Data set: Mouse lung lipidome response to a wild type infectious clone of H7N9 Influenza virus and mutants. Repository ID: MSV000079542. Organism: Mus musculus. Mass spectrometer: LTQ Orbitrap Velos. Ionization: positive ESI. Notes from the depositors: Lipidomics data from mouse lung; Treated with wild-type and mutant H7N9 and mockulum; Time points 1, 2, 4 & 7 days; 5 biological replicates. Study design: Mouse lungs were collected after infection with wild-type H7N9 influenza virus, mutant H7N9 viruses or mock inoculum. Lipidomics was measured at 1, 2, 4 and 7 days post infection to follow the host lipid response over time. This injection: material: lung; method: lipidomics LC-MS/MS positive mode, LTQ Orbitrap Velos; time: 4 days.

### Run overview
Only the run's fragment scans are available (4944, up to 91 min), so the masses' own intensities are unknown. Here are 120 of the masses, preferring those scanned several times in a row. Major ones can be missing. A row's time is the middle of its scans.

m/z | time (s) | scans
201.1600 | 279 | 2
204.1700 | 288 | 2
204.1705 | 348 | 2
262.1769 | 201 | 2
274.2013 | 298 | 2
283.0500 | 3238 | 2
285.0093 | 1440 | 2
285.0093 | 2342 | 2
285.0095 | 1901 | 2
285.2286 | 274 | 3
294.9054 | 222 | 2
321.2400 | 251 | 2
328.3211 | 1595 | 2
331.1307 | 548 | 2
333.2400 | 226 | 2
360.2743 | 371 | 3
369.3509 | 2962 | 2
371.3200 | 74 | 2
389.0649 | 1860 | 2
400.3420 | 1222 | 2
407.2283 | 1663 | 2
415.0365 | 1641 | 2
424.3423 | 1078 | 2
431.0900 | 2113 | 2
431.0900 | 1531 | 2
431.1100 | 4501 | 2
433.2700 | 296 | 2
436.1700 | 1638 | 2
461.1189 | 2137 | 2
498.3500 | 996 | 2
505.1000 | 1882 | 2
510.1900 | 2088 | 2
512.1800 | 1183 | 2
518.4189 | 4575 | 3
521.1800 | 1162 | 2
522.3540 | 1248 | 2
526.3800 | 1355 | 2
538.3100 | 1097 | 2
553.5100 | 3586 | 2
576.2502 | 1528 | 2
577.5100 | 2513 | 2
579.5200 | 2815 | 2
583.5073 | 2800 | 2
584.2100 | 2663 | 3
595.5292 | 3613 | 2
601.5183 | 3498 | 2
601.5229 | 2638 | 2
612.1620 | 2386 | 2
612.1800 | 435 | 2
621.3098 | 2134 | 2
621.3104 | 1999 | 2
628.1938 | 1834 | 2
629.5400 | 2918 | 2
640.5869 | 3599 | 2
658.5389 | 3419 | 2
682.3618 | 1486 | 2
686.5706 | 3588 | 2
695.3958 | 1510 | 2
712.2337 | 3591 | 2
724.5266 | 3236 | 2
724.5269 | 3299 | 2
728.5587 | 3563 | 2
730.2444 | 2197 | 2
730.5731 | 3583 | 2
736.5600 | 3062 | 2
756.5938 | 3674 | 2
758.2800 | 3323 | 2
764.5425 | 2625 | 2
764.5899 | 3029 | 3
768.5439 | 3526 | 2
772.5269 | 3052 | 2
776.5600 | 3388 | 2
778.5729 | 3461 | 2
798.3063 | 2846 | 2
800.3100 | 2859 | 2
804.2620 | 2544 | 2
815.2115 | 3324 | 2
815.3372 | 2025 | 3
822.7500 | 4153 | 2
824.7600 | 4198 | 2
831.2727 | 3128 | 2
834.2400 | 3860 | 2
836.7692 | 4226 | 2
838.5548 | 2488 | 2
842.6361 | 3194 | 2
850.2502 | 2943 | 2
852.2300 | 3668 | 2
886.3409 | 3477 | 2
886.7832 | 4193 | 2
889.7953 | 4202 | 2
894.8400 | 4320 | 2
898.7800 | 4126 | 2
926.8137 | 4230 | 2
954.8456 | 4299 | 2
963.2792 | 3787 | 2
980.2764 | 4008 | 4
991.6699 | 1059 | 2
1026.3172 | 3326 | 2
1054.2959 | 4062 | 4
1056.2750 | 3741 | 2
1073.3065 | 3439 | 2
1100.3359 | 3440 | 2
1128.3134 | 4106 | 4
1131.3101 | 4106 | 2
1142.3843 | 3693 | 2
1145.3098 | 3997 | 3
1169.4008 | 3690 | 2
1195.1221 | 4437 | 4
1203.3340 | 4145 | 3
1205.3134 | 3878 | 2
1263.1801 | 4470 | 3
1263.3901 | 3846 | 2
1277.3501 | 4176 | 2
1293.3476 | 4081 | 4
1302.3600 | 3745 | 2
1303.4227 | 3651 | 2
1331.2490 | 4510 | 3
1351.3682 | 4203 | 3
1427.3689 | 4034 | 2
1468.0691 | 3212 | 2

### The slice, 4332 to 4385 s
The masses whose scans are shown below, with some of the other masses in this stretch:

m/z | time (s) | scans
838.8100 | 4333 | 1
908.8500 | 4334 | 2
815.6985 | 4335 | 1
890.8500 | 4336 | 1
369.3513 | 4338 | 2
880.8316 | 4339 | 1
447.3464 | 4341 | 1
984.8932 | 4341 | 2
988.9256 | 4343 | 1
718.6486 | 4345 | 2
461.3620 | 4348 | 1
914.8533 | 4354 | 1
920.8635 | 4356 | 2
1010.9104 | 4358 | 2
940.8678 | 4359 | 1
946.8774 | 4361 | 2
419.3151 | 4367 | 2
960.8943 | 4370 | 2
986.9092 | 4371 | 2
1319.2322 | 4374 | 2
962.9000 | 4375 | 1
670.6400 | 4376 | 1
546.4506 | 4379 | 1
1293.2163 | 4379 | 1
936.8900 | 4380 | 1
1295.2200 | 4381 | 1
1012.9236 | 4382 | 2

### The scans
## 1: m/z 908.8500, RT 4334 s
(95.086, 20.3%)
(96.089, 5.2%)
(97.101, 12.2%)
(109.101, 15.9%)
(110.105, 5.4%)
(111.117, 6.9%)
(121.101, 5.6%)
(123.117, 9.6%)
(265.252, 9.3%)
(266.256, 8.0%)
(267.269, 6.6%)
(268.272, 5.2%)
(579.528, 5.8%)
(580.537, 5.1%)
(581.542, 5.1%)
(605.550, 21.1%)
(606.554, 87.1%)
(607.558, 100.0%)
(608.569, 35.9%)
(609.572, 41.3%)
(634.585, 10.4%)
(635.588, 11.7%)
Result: Tentative composition C57H112NO6+. The selected precursor is its M+2 isotope peak.

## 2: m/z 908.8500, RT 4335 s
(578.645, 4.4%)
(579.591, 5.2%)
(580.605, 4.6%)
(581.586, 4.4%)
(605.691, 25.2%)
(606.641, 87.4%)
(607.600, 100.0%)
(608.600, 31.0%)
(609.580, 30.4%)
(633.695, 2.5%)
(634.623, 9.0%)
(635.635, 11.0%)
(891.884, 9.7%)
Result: Tentative composition C57H112NO6+. The selected precursor is its M+2 isotope peak. (p = 0.68)

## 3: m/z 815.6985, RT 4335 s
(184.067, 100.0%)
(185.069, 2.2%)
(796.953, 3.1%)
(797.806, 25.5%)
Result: Tentative composition C47H96N2O6P+. Much of the strong signal is not assigned to this ion.

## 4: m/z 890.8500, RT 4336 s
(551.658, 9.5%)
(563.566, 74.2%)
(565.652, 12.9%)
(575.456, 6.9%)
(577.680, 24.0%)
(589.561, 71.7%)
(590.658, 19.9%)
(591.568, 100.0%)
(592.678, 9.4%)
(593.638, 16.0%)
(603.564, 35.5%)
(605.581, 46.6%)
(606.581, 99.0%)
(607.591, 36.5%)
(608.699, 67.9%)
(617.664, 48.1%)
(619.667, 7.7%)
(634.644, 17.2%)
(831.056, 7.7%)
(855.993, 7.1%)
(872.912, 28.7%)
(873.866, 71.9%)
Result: Tentative composition C57H112NO5+.

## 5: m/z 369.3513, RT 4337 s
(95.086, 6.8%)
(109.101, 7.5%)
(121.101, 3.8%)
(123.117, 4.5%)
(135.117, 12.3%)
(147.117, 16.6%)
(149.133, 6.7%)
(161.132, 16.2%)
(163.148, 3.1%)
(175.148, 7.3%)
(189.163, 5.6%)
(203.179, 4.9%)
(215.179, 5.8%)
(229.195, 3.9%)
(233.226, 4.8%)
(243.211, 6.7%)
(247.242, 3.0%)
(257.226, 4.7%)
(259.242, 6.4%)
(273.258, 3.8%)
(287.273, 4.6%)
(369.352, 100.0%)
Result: Composition C27H45+; not identified further. (p = 1.00).
Peak formulas, by exact mass:
369.352 precursor
287.273 C21H35+ (C6H10 lost)
273.258 C20H33+ (C7H12 lost)
259.242 C19H31+
257.226 C19H29+
247.242 C18H31+
243.211 C18H27+
233.226 C17H29+
229.195 C17H25+
215.179 C16H23+
203.179 C15H23+
189.163 C14H21+
175.148 C13H19+
163.148 C12H19+
161.132 C12H17+
149.133 C11H17+
147.117 C11H15+
135.117 C10H15+
123.117 C9H15+
121.101 C9H13+
109.101 C8H13+
95.086 C7H11+

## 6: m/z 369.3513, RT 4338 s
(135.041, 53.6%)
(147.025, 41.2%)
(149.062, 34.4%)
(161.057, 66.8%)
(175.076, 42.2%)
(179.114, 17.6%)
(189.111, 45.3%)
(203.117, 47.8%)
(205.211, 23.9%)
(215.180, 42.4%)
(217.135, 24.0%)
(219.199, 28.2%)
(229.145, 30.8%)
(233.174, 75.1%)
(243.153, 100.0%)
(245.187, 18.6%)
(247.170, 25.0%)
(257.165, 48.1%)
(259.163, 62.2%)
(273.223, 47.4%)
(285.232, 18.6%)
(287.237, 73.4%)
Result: Composition C27H45+; not identified further. A better scan would help confirm this. Much of the strong signal is not assigned to this ion.

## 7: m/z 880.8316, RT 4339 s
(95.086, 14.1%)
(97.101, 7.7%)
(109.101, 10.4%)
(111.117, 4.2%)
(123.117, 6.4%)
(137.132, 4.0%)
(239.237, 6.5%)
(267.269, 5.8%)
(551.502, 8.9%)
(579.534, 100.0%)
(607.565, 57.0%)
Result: triacylglycerol; TG 52:0; C55H106O6; [M+NH4]+.
Peak formulas, by exact mass:
607.565 C39H75O4+
579.534 C37H71O4+
551.502 C35H67O4+
267.269 C18H35O+
239.237 C16H31O+
137.132 C10H17+
123.117 C9H15+
111.117 C8H15+
109.101 C8H13+
97.101 C7H13+
95.086 C7H11+

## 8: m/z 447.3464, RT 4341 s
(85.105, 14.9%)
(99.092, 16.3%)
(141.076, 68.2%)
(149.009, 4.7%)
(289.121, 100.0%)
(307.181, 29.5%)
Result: Tentative composition C28H47O4+. A better scan would help confirm this. Much of the strong signal is not assigned to this ion.

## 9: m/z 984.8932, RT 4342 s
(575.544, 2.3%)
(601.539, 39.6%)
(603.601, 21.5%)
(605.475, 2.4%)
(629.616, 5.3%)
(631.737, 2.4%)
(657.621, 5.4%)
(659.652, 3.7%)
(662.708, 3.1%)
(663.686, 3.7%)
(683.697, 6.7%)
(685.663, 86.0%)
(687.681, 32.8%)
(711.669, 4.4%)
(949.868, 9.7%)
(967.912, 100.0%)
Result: Tentative composition C63H118NO6+. A better scan would help confirm this.

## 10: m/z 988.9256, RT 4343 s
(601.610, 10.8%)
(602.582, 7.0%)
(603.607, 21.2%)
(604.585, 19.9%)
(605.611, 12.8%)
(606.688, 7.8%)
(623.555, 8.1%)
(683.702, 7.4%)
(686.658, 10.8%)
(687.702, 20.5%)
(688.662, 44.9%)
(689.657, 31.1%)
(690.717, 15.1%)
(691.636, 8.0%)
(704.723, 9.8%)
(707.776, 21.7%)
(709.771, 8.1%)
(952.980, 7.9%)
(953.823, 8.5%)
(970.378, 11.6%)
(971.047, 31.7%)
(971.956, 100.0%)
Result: Tentative composition C63H122NO6+.

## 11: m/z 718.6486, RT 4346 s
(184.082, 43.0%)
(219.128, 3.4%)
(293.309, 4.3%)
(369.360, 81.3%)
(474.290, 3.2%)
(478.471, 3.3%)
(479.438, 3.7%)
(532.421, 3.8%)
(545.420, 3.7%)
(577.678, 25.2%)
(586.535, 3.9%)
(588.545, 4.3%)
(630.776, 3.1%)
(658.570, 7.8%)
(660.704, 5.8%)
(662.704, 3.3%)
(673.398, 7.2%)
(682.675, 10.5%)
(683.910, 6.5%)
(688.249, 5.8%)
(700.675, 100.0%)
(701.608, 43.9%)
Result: Tentative composition C49H84NO2+. A better scan would help confirm this.

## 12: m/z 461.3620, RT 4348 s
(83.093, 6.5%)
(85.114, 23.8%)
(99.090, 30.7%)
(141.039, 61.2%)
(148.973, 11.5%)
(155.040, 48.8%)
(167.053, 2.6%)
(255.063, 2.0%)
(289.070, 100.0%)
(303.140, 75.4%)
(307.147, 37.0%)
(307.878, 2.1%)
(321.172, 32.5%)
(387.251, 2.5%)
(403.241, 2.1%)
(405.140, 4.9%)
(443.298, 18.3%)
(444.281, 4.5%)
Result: Tentative composition C29H49O4+. The call may need more than this one scan. Much of the strong signal is not assigned to this ion.

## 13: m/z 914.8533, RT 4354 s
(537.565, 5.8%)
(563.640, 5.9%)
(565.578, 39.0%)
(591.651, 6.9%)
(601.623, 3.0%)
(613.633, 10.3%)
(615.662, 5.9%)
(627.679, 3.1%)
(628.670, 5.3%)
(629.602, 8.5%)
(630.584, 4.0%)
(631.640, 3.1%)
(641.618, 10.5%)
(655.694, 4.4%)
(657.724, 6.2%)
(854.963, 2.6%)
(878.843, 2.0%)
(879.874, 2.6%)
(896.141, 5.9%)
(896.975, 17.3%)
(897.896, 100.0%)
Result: Tentative composition C59H112NO5+. A better scan would help confirm this.

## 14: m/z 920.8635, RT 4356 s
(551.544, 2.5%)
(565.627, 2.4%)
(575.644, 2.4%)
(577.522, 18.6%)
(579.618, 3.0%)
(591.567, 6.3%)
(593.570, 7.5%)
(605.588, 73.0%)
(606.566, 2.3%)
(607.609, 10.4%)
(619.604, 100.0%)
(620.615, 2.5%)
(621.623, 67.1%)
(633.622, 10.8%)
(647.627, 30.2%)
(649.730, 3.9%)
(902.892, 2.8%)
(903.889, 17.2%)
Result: Ion C58H114NO6+, likely [M+NH4]+ of C58H110O6; structure open. (p = 0.90).
Peak formulas, by exact mass:
619.604 C41H79O3+
605.588 C40H77O3+
577.522 C37H69O4+

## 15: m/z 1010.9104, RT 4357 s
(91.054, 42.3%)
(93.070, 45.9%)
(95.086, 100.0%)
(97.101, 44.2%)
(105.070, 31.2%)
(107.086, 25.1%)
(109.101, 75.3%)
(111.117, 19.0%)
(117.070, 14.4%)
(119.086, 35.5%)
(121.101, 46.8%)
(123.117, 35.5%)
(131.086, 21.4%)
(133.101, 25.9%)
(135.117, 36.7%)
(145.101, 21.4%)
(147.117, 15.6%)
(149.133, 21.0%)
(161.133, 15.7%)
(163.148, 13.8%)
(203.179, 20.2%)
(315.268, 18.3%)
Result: Ion C65H120NO6+, likely [M+NH4]+ of C65H116O6; structure open. (p = 0.90). Likely class: Glycerolipids.
Peak formulas, by exact mass:
315.268 C22H35O+
203.179 C15H23+
163.148 C12H19+
161.133 C12H17+
149.133 C11H17+
147.117 C11H15+
145.101 C11H13+
135.117 C10H15+
133.101 C10H13+
131.086 C10H11+
123.117 C9H15+
121.101 C9H13+
119.086 C9H11+
117.070 C9H9+
111.117 C8H15+
109.101 C8H13+
107.086 C8H11+
105.070 C8H9+
97.101 C7H13+
95.086 C7H11+
93.070 C7H9+
91.054 C7H7+

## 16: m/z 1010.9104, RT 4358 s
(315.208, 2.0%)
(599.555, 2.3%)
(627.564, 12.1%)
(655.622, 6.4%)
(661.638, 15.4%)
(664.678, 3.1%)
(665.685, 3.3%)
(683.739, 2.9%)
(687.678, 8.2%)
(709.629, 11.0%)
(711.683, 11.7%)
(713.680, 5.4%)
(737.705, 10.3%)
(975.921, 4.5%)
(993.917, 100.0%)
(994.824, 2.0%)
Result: Tentative composition C65H120NO6+.

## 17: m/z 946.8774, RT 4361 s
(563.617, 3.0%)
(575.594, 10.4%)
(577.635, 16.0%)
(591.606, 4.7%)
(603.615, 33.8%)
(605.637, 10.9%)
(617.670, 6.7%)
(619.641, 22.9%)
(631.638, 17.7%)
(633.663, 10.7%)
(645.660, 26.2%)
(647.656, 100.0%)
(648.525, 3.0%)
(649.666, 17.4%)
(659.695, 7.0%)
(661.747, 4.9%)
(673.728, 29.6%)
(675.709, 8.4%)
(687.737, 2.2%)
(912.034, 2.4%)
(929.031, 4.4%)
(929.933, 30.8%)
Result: Tentative composition C60H116NO6+.

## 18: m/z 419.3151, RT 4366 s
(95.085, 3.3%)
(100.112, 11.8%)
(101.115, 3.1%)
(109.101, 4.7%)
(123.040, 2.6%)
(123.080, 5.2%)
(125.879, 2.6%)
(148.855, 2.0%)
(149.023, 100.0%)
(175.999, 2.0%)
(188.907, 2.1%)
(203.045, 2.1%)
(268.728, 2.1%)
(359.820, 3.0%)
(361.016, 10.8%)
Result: Ion C26H43O4+, likely [M+H]+ of C26H42O4; structure open. (p = 0.71). Likely class: Benzene and substituted derivatives. A better scan would help confirm this.
Peak formulas, by exact mass:
149.023 C8H5O3+
123.080 C8H11O+
109.101 C8H13+
Candidates for C26H42O4 [M+H]+, with the chance of each:
Diisononyl phthalate, CC(C)CCCCCCOC(=O)c1ccccc1C(=O)OCCCCCCC(C)C, p=0.07
Octyl decyl phthalate, CCCCCCCCCCOC(=O)c1ccccc1C(=O)OCCCCCCCC, p=0.05
1-O-dodecyl 2-O-(4-methylpentyl) benzene-1,2-dicarboxylate, CCCCCCCCCCCCOC(=O)c1ccccc1C(=O)OCCCC(C)C, p=0.04
Dinonyl phthalate, CCCCCCCCCOC(=O)c1ccccc1C(=O)OCCCCCCCCC, p=0.03
Di(2-nonyl) phthalate, CCCCCCCC(C)OC(=O)c1ccccc1C(=O)OC(C)CCCCCCC, p=0.03
none of these, p=0.78

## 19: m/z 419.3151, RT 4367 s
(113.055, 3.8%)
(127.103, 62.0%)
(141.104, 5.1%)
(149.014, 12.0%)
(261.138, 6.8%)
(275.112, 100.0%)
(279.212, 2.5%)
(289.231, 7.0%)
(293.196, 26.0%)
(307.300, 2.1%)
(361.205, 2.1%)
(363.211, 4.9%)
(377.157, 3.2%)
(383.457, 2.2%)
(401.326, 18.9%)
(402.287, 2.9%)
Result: Composition C26H43O4+; not identified further. A better scan would help confirm this. Much of the strong signal is not assigned to this ion.

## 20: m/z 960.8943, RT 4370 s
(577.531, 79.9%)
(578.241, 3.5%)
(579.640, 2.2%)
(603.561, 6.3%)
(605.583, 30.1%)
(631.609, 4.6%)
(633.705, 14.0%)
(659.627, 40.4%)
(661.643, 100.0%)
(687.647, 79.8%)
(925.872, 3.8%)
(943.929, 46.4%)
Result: Tentative composition C61H118NO6+.

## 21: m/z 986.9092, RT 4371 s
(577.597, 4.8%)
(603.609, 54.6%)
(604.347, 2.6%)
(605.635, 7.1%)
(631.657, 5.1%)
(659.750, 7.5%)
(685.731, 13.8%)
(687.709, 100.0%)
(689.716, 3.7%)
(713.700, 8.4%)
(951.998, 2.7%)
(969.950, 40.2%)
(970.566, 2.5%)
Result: Tentative composition C63H120NO6+.

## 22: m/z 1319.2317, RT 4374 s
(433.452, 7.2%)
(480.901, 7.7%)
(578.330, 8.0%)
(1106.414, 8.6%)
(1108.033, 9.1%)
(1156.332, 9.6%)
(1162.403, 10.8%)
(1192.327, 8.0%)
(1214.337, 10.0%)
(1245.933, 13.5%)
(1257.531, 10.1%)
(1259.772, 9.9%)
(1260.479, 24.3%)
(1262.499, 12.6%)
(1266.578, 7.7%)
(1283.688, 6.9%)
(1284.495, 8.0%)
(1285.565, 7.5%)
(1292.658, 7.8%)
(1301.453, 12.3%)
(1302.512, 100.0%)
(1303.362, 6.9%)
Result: Tentative composition C90H160NO4+. Another ion of the same compound would help confirm this. Much of the strong signal is not assigned to this ion.

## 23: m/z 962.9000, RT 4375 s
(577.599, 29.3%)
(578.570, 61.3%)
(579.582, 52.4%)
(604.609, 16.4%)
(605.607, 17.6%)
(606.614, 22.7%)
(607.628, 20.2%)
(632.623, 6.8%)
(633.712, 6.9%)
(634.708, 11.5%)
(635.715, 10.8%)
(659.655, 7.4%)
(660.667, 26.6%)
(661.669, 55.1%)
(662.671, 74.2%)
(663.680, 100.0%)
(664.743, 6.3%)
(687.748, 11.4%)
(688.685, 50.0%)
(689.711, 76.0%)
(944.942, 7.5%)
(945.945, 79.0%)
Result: Tentative composition C61H118NO6+. The selected precursor is its M+2 isotope peak.

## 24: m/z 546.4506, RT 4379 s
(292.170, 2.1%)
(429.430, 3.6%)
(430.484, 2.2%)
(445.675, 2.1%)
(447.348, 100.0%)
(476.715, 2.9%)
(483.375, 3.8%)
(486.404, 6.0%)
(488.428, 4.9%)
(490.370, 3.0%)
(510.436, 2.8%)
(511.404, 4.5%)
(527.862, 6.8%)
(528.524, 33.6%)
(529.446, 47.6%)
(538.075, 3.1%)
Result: Tentative composition C34H60NO4+. (p = 0.61).
Peak formulas, by exact mass:
447.348 C28H47O4+ (C6H13N lost)

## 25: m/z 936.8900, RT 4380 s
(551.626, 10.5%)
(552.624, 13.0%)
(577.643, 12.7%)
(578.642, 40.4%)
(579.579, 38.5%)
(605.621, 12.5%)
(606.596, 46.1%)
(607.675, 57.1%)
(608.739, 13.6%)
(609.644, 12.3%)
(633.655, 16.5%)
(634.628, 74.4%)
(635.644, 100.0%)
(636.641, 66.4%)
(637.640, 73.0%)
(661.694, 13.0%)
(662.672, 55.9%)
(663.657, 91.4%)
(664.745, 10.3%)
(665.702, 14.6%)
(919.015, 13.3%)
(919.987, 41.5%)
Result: Tentative composition C59H116NO6+. The selected precursor is its M+2 isotope peak.

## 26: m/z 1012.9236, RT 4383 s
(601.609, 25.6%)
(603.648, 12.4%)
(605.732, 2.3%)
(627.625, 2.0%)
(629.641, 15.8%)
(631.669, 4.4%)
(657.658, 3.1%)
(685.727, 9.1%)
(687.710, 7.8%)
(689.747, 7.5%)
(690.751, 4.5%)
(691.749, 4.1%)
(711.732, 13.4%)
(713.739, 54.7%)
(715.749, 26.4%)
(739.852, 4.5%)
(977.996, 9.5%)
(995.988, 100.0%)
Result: Tentative composition C65H122NO6+.

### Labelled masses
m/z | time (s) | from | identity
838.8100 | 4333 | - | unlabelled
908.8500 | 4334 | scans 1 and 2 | perhaps an isotope peak of C57H112NO6+
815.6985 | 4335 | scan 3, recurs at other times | tentatively C47H96N2O6P+ (the spectrum may be mixed) (perhaps background, or a peak's tail)
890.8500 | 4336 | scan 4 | tentatively C57H112NO5+
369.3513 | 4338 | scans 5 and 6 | C27H45+
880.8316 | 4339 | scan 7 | TG 52:0, C55H106O6 [M+NH4]+
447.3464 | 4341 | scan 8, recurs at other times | tentatively C28H47O4+ (the spectrum may be mixed) (perhaps background, or a peak's tail)
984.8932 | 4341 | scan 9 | tentatively C63H118NO6+
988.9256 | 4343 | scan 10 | tentatively C63H122NO6+
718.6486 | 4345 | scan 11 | tentatively C49H84NO2+
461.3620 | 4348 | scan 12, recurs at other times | tentatively C29H49O4+ (the spectrum may be mixed) (perhaps background, or a peak's tail)
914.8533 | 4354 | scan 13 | tentatively C59H112NO5+
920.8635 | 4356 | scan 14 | probably C58H110O6 [M+NH4]+
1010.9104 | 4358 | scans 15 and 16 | probably C65H116O6 [M+NH4]+
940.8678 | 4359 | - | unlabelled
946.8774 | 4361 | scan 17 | tentatively C60H116NO6+
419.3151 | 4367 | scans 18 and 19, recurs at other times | probably C26H42O4 [M+H]+ (perhaps background, or a peak's tail)
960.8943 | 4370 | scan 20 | tentatively C61H118NO6+
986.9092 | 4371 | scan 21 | tentatively C63H120NO6+
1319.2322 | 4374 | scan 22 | tentatively C90H160NO4+ (the spectrum may be mixed)
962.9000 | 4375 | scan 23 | perhaps an isotope peak of C61H118NO6+
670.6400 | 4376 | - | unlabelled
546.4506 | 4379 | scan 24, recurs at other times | tentatively C34H60NO4+ (perhaps background, or a peak's tail)
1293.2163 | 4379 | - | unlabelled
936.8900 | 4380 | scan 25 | perhaps an isotope peak of C59H116NO6+
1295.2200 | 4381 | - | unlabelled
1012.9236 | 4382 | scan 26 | tentatively C65H122NO6+